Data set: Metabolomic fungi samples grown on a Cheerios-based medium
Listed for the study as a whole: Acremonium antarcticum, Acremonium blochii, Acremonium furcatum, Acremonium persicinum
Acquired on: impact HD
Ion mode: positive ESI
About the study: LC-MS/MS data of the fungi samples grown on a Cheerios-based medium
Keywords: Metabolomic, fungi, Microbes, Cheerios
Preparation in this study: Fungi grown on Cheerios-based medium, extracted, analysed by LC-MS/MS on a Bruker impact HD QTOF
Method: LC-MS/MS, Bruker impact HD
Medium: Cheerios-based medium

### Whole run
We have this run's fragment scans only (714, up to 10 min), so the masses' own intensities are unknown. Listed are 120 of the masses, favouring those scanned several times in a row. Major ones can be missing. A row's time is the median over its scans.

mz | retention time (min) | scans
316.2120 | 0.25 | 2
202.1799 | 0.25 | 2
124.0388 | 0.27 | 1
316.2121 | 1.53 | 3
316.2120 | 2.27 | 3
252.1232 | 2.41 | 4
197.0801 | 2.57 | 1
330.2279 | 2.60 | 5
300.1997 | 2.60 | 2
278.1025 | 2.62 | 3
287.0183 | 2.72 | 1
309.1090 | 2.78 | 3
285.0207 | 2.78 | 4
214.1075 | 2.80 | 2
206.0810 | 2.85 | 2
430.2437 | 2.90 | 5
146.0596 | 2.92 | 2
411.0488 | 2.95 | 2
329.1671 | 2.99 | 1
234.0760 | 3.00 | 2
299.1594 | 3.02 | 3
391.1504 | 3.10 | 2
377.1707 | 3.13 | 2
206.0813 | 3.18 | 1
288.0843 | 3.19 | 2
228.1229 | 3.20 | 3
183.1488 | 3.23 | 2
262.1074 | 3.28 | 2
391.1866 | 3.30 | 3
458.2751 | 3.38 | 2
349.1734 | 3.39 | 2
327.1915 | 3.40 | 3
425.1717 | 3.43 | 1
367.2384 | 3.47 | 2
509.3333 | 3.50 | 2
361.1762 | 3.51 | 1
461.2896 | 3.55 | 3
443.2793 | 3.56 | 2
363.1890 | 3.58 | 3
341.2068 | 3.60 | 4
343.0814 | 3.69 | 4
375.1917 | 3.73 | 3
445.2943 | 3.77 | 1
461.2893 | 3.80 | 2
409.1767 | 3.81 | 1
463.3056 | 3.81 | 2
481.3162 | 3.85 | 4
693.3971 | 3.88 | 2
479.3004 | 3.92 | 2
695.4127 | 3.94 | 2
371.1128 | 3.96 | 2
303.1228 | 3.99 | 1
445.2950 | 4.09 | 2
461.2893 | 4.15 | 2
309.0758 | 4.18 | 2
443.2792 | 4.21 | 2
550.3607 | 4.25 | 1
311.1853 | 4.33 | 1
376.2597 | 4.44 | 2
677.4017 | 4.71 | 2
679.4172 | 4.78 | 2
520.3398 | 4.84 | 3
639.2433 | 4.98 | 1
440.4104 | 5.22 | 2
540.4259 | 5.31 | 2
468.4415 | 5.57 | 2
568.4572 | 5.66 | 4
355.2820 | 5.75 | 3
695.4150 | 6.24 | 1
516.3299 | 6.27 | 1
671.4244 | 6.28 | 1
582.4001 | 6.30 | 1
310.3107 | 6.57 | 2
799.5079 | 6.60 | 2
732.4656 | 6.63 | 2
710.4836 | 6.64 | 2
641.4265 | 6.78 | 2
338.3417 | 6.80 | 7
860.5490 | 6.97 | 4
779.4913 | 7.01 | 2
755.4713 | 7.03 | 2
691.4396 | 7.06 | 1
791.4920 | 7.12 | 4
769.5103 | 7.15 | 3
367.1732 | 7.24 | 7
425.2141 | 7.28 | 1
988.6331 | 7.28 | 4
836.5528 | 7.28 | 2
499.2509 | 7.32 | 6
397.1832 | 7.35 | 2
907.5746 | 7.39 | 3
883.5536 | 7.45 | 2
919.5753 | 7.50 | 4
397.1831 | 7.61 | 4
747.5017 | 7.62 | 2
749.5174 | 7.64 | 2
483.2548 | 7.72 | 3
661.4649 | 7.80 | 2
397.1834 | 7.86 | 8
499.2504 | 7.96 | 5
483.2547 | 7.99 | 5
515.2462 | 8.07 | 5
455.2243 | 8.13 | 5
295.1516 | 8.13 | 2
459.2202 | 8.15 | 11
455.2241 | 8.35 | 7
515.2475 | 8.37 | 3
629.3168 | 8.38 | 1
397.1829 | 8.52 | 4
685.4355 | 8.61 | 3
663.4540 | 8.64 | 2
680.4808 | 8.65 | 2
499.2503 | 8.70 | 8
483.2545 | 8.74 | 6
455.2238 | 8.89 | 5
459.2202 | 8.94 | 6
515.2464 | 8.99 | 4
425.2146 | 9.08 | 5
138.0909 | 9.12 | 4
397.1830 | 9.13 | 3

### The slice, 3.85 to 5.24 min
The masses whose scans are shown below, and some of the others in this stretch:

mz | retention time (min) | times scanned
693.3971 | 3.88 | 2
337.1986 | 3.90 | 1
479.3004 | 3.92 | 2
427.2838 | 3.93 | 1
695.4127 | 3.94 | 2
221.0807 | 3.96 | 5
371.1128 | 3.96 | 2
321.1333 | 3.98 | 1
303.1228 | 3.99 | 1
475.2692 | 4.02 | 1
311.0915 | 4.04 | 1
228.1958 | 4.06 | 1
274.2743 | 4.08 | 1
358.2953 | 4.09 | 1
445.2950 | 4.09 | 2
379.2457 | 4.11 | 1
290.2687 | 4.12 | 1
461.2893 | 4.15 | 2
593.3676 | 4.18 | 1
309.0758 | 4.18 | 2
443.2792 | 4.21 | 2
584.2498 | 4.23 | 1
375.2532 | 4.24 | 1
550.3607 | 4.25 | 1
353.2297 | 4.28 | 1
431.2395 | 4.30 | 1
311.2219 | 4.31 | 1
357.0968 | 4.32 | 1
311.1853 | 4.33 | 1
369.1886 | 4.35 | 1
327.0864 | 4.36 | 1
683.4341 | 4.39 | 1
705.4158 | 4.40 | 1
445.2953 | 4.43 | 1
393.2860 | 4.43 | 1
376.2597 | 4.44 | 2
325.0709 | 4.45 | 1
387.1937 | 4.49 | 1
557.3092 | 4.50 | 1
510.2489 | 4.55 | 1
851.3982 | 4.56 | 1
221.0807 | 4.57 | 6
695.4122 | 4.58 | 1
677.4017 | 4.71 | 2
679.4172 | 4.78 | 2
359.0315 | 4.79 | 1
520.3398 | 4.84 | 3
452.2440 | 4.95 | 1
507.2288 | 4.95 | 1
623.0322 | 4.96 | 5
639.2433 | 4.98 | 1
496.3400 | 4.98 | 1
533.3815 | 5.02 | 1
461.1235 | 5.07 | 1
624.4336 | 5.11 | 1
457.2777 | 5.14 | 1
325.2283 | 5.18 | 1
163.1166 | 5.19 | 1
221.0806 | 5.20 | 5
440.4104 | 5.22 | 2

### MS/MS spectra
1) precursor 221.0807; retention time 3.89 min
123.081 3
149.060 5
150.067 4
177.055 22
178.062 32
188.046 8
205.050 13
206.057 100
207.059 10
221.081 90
Formula C12H12O4, ion [M+H]+. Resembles Eugenitin (c1(OC)cc2oc(C)cc(=O)c2c(O)c1C) but not peak for peak; possibly an isomer. Belongs to Organoheterocyclic compounds > Benzopyrans.
Fragment ions:
  149.060: C9H9O2+ loss of C3H4O2
  177.055: C10H9O3+ loss of C2H4O
  178.062: C10H10O3+•
  206.057: C11H10O4+•
  221.081: precursor

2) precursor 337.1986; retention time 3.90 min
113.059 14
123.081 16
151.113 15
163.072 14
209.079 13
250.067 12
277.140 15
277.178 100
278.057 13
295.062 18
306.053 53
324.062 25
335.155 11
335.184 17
Best ion formula, uncertain: C17H30NaO5+.

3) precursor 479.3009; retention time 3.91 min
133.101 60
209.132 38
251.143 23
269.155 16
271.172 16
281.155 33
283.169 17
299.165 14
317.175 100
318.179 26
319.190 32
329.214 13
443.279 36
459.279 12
The ion is C27H43O7+. (p = 0.95).
Ranked candidates for C27H42O7 [M+H]+:
  15% CC(C)(O)CCC(=O)C(C)(O)C1CCC2(O)C3=CC(=O)C4CC(O)C(O)CC4(C)C3CCC12C
  5% delta-25(27)-pentrogenin, C=C1CCC2(OC1)OC1CC3C4CCC5(O)C(O)C(O)C(O)C(O)C5(C)C4CCC3(C)C1C2C
  4% CC(C)(O)CCC(O)C(C)(O)C1CCC2(O)C3=CC(=O)C4CC(O)C(=O)CC4(C)C3CCC12C
  76% other
Fragment ions:
  133.101: C10H13+
  209.132: C16H17+
  251.143: C18H19O+
  317.175: C19H25O4+
  319.190: C19H27O4+
  443.279: C27H39O5+ loss of 2 H2O

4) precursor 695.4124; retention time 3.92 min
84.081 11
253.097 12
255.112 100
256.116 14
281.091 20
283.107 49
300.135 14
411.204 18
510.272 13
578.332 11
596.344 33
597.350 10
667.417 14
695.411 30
Neutral losses: CO to 667.417. By mass alone: 84.081 C5H10N+.

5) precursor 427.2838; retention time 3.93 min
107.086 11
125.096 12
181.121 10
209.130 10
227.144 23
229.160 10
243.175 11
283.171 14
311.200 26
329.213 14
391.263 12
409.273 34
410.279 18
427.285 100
The ion is C27H39O4+. (p = 0.94).
Ranked candidates for C27H38O4 [M+H]+:
  14% CC1CCC2(OC1)OC1C=C3C4CCC5CC(=O)CCC5(C)C4CC(=O)C3(C)C1C2C
  11% CC1CCC2(OC1)OC1CC3C4CCC5CC(=O)C=CC5(C)C4CC(=O)C3(C)C1C2C
  5% 1-hydroxy-25,27-didehydrovitamin D3 26,23-lactone, C=C1CC(CC(C)C2CCC3C(=CC=C4CC(O)CC(O)C4=C)CCCC32C)OC1=O
  70% other
Fragment ions:
  107.086: C8H11+
  125.096: C8H13O+
  311.200: C21H27O2+
  391.263: C27H35O2+ loss of 2 H2O
  409.273: C27H37O3+ loss of H2O
  410.279: C27H38O3+•
  427.285: precursor

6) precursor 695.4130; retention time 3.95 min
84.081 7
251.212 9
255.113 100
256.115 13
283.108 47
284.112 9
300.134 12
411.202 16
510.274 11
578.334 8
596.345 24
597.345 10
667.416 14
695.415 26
Neutral losses: CO to 667.416. By mass alone: 84.081 C5H10N+.

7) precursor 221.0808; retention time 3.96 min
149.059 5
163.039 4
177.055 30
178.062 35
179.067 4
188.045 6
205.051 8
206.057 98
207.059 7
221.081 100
[M+H]+ of C12H12O4; probably Eugenitin, COc1cc2oc(C)cc(=O)c2c(O)c1C or a near isomer. (p = 0.78). Class: Benzopyrans.
Ranked candidates for C12H12O4 [M+H]+:
  31% Eugenitin, COc1cc2oc(C)cc(=O)c2c(O)c1C
  6% 2,6-dimethyl-5-methoxyl-7-hydroxylchromone, COc1c(C)c(O)cc2oc(C)cc(=O)c12
  4% Isoeugenitin, COc1cc(O)c2c(=O)cc(C)oc2c1C
  59% other
Fragment ions:
  149.059: C9H9O2+ loss of C3H4O2
  163.039: C9H7O3+ loss of C3H6O
  177.055: C10H9O3+ loss of C2H4O
  178.062: C10H10O3+•
  206.057: C11H10O4+•
  221.081: precursor

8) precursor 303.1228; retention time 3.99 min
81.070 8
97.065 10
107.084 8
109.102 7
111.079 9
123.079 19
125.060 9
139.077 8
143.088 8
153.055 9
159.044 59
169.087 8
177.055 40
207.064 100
The ion is C17H19O5+. (p = 1.00). Class: Isocoumarans.
Fragment ions:
  81.070: C6H9+
  97.065: C6H9O+
  109.102: C8H13+
  111.079: C7H11O+
  125.060: C7H9O2+
  159.044: C10H7O2+
  207.064: C11H11O4+ loss of C6H8O

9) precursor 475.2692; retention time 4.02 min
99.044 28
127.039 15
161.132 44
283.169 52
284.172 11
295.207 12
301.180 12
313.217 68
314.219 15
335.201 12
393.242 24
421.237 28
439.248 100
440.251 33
The ion is C27H39O7+. (p = 0.96).
Fragment ions:
  99.044: C5H7O2+
  127.039: C6H7O3+
  161.132: C12H17+
  283.169: C19H23O2+
  301.180: C19H25O3+
  313.217: C21H29O2+
  393.242: C26H33O3+
  421.237: C27H33O4+ loss of 3 H2O
  439.248: C27H35O5+ loss of 2 H2O

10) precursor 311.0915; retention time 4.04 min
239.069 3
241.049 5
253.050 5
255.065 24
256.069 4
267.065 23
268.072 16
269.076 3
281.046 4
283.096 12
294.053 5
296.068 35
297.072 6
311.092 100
Ion C18H15O5+, likely [M+H]+ of C18H14O5; structure open. (p = 0.99).
Fragment ions:
  239.069: C15H11O3+ loss of C3H4O2
  241.049: C14H9O4+ loss of C4H6O
  255.065: C15H11O4+ loss of C3H4O
  267.065: C16H11O4+ loss of C2H4O
  268.072: C16H12O4+•
  283.096: C17H15O4+ loss of CO
  296.068: C17H12O5+•
  311.092: precursor

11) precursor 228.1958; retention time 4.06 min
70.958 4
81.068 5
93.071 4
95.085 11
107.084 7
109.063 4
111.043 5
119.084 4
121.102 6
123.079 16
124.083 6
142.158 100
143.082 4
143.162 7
The ion is C13H26NO2+. (p = 0.94).
Fragment ions:
  95.085: C7H11+
  107.084: C8H11+
  111.043: C6H7O2+
  142.158: C9H20N+ loss of C4H6O2

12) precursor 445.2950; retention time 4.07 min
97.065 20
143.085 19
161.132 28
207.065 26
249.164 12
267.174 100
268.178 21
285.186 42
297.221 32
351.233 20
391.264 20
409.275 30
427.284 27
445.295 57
Ion C27H41O5+, likely [M+H]+ of C27H40O5; structure open. (p = 0.84).
Fragment ions:
  97.065: C6H9O+
  143.085: C11H11+
  161.132: C12H17+
  207.065: C11H11O4+
  267.174: C19H23O+
  297.221: C21H29O+
  427.284: C27H39O4+ loss of H2O
  445.295: precursor

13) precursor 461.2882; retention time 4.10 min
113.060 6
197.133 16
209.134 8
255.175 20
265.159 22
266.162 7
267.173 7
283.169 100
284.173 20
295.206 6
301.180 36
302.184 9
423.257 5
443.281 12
The ion is C27H41O6+. (p = 0.98).
Fragment ions:
  113.060: C6H9O2+
  197.133: C15H17+
  255.175: C18H23O+
  267.173: C19H23O+
  283.169: C19H23O2+
  295.206: C21H27O+
  301.180: C19H25O3+

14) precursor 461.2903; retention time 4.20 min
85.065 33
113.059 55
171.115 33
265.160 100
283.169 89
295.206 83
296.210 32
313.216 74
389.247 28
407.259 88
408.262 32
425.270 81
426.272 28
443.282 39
The ion is C27H41O6+. This scan alone may not settle the call. (p = 0.96).
Fragment ions:
  85.065: C5H9O+
  113.059: C6H9O2+
  171.115: C13H15+
  283.169: C19H23O2+
  295.206: C21H27O+
  313.216: C21H29O2+
  389.247: C27H33O2+
  407.259: C27H35O3+ loss of 3 H2O

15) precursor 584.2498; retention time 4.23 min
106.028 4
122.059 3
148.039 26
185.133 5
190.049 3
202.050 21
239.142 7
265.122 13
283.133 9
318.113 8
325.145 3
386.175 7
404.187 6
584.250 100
Neutral formula C31H37NO10 ([M+H]+); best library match Pyripyropene A, SMILES CC(=O)OCC1(C)C(OC(C)=O)CCC2(C)C1CC(OC(C)=O)C1(C)Oc3cc(-c4cccnc4)oc(=O)c3C(O)C21. Compound class: Lipids and lipid-like molecules / Steroids and steroid derivatives.
Fragment ions:
  106.028: C6H4NO+
  122.059: C7H8NO+
  148.039: C8H6NO2+
  185.133: C14H17+
  190.049: C10H8NO3+
  202.050: C11H8NO3+
  239.142: C17H19O+
  265.122: C18H17O2+
  283.133: C18H19O3+
  325.145: C23H19NO+•
  386.175: C25H24NO3+
  584.250: precursor

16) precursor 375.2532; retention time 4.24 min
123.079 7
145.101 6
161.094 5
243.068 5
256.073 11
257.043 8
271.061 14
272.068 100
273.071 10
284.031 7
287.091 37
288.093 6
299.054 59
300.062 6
Best ion formula, uncertain: C23H35O4+. Much of the strong signal is not assigned to this ion.

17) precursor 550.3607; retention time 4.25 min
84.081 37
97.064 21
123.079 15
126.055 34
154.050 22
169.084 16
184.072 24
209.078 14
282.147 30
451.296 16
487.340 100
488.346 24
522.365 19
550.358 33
Neutral losses: CO to 522.365. By mass alone: 154.050 C7H8NO3+, 126.055 C6H8NO2+, 97.064 C6H9O+, 84.081 C5H10N+. Often a marker: 84.081 (lysine or pipecolate immonium); isomers are possible.

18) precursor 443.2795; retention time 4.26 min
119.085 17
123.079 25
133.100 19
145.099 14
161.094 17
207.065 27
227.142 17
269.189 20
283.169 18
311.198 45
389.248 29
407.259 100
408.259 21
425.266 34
The ion is C27H39O5+.

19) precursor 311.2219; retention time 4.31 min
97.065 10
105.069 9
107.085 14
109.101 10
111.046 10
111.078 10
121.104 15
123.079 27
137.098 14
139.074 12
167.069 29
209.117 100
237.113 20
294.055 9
The ion is C18H31O4+. (p = 0.98).
Fragment ions:
  97.065: C6H9O+
  107.085: C8H11+
  109.101: C8H13+
  139.074: C8H11O2+
  167.069: C9H11O3+
  209.117: C12H17O3+

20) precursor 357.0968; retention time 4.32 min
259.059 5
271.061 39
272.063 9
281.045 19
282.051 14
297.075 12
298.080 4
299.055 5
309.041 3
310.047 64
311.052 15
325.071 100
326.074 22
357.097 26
Ion C19H17O7+, likely [M+H]+ of C19H16O7; structure open. (p = 0.95).
Ranked candidates for C19H16O7 [M+H]+:
  18% Sterigmatocystin A, COc1cc2c(c3oc4cccc(O)c4c(=O)c13)C1CC(O2)OC1OC
  6% Oxisterigmatocystin C, COc1cc2c(c3oc4cccc(O)c4c(=O)c13)C1CC(OC)OC1O2
  76% other
Fragment ions:
  259.059: C14H11O5+ loss of C5H6O2
  281.045: C16H9O5+ loss of C3H8O2
  282.051: C16H10O5+•
  297.075: C17H13O5+ loss of C2H4O2
  299.055: C16H11O6+ loss of C3H6O
  310.047: C17H10O6+•
  325.071: C18H13O6+ loss of CH4O
  357.097: precursor

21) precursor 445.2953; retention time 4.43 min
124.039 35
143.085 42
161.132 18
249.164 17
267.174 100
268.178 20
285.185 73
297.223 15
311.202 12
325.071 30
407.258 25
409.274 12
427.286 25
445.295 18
Ion C27H41O5+, likely [M+H]+ of C27H40O5; structure open. (p = 0.73).
Ranked candidates for C27H40O5 [M+H]+:
  14% C=C1CCC2(OC1)OC1CC3C4CC=C5CC(O)CC(O)C5(C)C4C(O)CC3(C)C1C2C
  11% CC1C2C(CC3C4CC=C5CC(O)CCC5(C)C4C(=O)CC32C)OC12CCC(C)(CO)O2
  75% other
Fragment ions:
  143.085: C11H11+
  161.132: C12H17+
  267.174: C19H23O+
  285.185: C19H25O2+
  409.274: C27H37O3+ loss of 2 H2O
  445.295: precursor

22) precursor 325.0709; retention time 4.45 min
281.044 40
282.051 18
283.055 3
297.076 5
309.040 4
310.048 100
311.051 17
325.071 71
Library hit: Sterigmatocystin; C18H12O6; [M+H]+; COc1cc2c(c3oc4cccc(O)c4c(=O)c13)C1C=COC1O2. (Sterigmatocystins).
Fragment ions:
  281.044: C16H9O5+ loss of C2H4O
  297.076: C17H13O5+ loss of CO
  309.040: C17H9O6+ loss of CH4
  310.048: C17H10O6+•
  325.071: precursor

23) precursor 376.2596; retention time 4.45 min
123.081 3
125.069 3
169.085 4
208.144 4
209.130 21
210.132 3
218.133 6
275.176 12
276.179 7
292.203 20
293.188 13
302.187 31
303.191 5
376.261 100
Tentatively CC(C)(C)C(=O)Nc1cc(NC(=O)C(C)(C)C)cc(NC(=O)C(C)(C)C)c1 (C21H33N3O3, [M+H]+). (p = 0.68). Class: Benzene and substituted derivatives.
Ranked candidates for C21H33N3O3 [M+H]+:
  68% CC(C)(C)C(=O)Nc1cc(NC(=O)C(C)(C)C)cc(NC(=O)C(C)(C)C)c1
  32% other
Fragment ions:
  169.085: C9H13O3+
  208.144: C11H18N3O+
  292.203: C18H28O3+•
  293.188: C19H23N3+•
  302.187: C19H26O3+•
  376.261: precursor

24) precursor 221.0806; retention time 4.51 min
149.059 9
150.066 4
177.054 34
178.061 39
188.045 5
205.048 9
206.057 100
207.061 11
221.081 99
[M+H]+ of C12H12O4; probably Eugenitin, COc1cc2oc(C)cc(=O)c2c(O)c1C or a near isomer. (p = 0.78). Class: Benzopyrans.
Ranked candidates for C12H12O4 [M+H]+:
  31% Eugenitin, COc1cc2oc(C)cc(=O)c2c(O)c1C
  6% 2,6-dimethyl-5-methoxyl-7-hydroxylchromone, COc1c(C)c(O)cc2oc(C)cc(=O)c12
  4% Isoeugenitin, COc1cc(O)c2c(=O)cc(C)oc2c1C
  59% other
Fragment ions:
  149.059: C9H9O2+ loss of C3H4O2
  177.054: C10H9O3+ loss of C2H4O
  178.061: C10H10O3+•
  205.048: C11H9O4+ loss of CH4
  206.057: C11H10O4+•
  221.081: precursor

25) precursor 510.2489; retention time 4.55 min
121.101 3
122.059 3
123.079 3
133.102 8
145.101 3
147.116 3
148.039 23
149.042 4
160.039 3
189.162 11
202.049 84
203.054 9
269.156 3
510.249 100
The ion is C29H36NO7+. (p = 1.00). Class: Steroids and steroid derivatives.
Fragment ions:
  121.101: C9H13+
  148.039: C8H6NO2+
  189.162: C14H21+
  202.049: C11H8NO3+
  510.249: precursor

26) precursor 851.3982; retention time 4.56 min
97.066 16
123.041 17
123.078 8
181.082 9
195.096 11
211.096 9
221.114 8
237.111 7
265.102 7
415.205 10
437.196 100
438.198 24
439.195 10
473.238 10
No confident match or formula.

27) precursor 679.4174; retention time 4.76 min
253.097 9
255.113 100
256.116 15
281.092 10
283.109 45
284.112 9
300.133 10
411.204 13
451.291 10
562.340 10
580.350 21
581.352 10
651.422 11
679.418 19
Neutral losses: CO to 651.422.

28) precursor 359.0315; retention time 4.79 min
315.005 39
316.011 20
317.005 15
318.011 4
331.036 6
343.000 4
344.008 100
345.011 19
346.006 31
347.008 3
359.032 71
Ion C18H12ClO6+, likely [M+H]+ of C18H11ClO6; structure open. (p = 0.99). Class: Benzopyrans.
Fragment ions:
  315.005: C16H8ClO5+ loss of C2H4O
  331.036: C17H12ClO5+ loss of CO
  344.008: C17H9ClO6+•
  359.032: precursor

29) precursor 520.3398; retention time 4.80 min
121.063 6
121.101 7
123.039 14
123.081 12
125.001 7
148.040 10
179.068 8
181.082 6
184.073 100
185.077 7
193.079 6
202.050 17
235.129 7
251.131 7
Probably LPC 18:2, C26H50NO7P, as [M+H]+. (p = 0.75).
Fragment ions:
  121.101: C9H13+
  184.073: C5H15NO4P+
  202.050: C11H8NO3+

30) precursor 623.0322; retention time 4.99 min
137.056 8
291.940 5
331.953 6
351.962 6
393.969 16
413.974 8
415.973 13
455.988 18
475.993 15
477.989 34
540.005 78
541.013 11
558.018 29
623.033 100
No annotation.

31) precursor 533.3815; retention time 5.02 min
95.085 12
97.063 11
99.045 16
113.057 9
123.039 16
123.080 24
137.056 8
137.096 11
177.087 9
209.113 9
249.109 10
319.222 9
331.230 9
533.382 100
By mass alone: 137.096 C9H13O+, 95.085 C7H11+.

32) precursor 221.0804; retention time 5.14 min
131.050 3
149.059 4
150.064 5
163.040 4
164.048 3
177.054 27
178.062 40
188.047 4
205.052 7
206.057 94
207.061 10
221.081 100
[M+H]+ of C12H12O4; probably Eugenitin, COc1cc2oc(C)cc(=O)c2c(O)c1C or a near isomer. (p = 0.78). Class: Benzopyrans.
Ranked candidates for C12H12O4 [M+H]+:
  31% Eugenitin, COc1cc2oc(C)cc(=O)c2c(O)c1C
  6% 2,6-dimethyl-5-methoxyl-7-hydroxylchromone, COc1c(C)c(O)cc2oc(C)cc(=O)c12
  4% Isoeugenitin, COc1cc(O)c2c(=O)cc(C)oc2c1C
  59% other
Fragment ions:
  149.059: C9H9O2+ loss of C3H4O2
  177.054: C10H9O3+ loss of C2H4O
  178.062: C10H10O3+•
  206.057: C11H10O4+•
  221.081: precursor

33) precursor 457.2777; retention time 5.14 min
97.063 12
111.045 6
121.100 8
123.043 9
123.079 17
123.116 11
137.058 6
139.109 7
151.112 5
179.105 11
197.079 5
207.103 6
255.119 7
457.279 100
By mass alone: 151.112 C10H15O+.

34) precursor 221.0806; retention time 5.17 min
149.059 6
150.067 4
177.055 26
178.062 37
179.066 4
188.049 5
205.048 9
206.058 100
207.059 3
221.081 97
The ion is C12H13O4+.

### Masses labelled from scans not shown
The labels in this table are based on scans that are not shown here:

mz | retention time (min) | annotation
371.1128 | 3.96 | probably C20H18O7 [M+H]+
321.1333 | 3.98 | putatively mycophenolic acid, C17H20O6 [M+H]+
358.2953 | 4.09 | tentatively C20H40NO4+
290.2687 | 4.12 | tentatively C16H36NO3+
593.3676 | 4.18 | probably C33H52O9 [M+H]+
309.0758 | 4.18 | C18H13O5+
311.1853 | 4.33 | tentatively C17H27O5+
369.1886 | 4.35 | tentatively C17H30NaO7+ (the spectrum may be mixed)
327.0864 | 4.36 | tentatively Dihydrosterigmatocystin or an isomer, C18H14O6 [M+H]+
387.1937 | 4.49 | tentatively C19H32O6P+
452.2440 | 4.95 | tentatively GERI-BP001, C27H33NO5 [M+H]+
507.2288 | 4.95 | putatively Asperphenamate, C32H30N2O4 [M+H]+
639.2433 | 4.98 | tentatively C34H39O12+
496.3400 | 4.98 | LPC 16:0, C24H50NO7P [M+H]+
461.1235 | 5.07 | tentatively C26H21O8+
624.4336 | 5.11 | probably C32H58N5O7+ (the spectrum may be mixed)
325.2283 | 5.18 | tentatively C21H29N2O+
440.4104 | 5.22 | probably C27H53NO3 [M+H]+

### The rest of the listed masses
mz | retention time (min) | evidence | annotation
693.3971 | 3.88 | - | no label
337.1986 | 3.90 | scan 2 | tentatively C17H30NaO5+
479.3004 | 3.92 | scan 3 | C27H43O7+
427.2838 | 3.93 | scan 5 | C27H39O4+
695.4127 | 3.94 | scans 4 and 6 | no label
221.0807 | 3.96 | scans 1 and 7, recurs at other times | likely Eugenitin or an isomer, C12H12O4 [M+H]+ (perhaps background, or a peak's tail)
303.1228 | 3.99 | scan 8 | C17H19O5+
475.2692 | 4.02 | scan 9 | C27H39O7+
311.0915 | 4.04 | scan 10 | probably C18H14O5 [M+H]+
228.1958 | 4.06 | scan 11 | C13H26NO2+
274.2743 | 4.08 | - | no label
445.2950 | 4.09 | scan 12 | probably C27H40O5 [M+H]+
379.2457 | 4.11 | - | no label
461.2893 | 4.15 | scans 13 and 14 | C27H41O6+
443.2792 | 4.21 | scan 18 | probably C27H39O5+
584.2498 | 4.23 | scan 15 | putatively Pyripyropene A, C31H37NO10 [M+H]+
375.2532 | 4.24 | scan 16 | tentatively C23H35O4+ (the spectrum may be mixed)
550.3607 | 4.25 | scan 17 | no label
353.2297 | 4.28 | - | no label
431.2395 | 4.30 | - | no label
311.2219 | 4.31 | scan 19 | C18H31O4+
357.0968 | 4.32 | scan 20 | probably C19H16O7 [M+H]+
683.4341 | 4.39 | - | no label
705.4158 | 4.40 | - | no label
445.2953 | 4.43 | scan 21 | probably C27H40O5 [M+H]+
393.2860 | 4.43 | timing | probably [M+NH4]+ of the molecule that gives 376.2597 (C21H33N3O3), usually a lab contaminant
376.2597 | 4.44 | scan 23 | tentatively CC(C)(C)C(=O)Nc1cc(NC(=O)C(C)(C)C)cc(NC(=O)C(C)(C)C)c1, C21H33N3O3 [M+H]+, usually a lab contaminant
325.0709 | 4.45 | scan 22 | putatively Sterigmatocystin, C18H12O6 [M+H]+
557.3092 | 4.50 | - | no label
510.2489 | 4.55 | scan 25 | C29H36NO7+
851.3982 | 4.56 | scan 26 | no label
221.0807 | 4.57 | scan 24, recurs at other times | likely Eugenitin or an isomer, C12H12O4 [M+H]+ (perhaps background, or a peak's tail)
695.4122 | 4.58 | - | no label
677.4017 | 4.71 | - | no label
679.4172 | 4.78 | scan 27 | no label
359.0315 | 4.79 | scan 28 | probably C18H11ClO6 [M+H]+
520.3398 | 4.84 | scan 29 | likely LPC 18:2, C26H50NO7P [M+H]+
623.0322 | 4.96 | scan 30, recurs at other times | no label (perhaps background, or a peak's tail)
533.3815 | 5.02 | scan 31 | no label
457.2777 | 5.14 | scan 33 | no label
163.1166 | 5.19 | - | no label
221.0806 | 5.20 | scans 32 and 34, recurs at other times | likely Eugenitin or an isomer, C12H12O4 [M+H]+ (perhaps background, or a peak's tail)

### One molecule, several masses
- At 4.44 min, 2 masses probably come from one molecule, tentatively CC(C)(C)C(=O)Nc1cc(NC(=O)C(C)(C)C)cc(NC(=O)C(C)(C)C)c1 (C21H33N3O3), usually a lab contaminant: 376.2597 [M+H]+ and 393.2860 [M+NH4]+.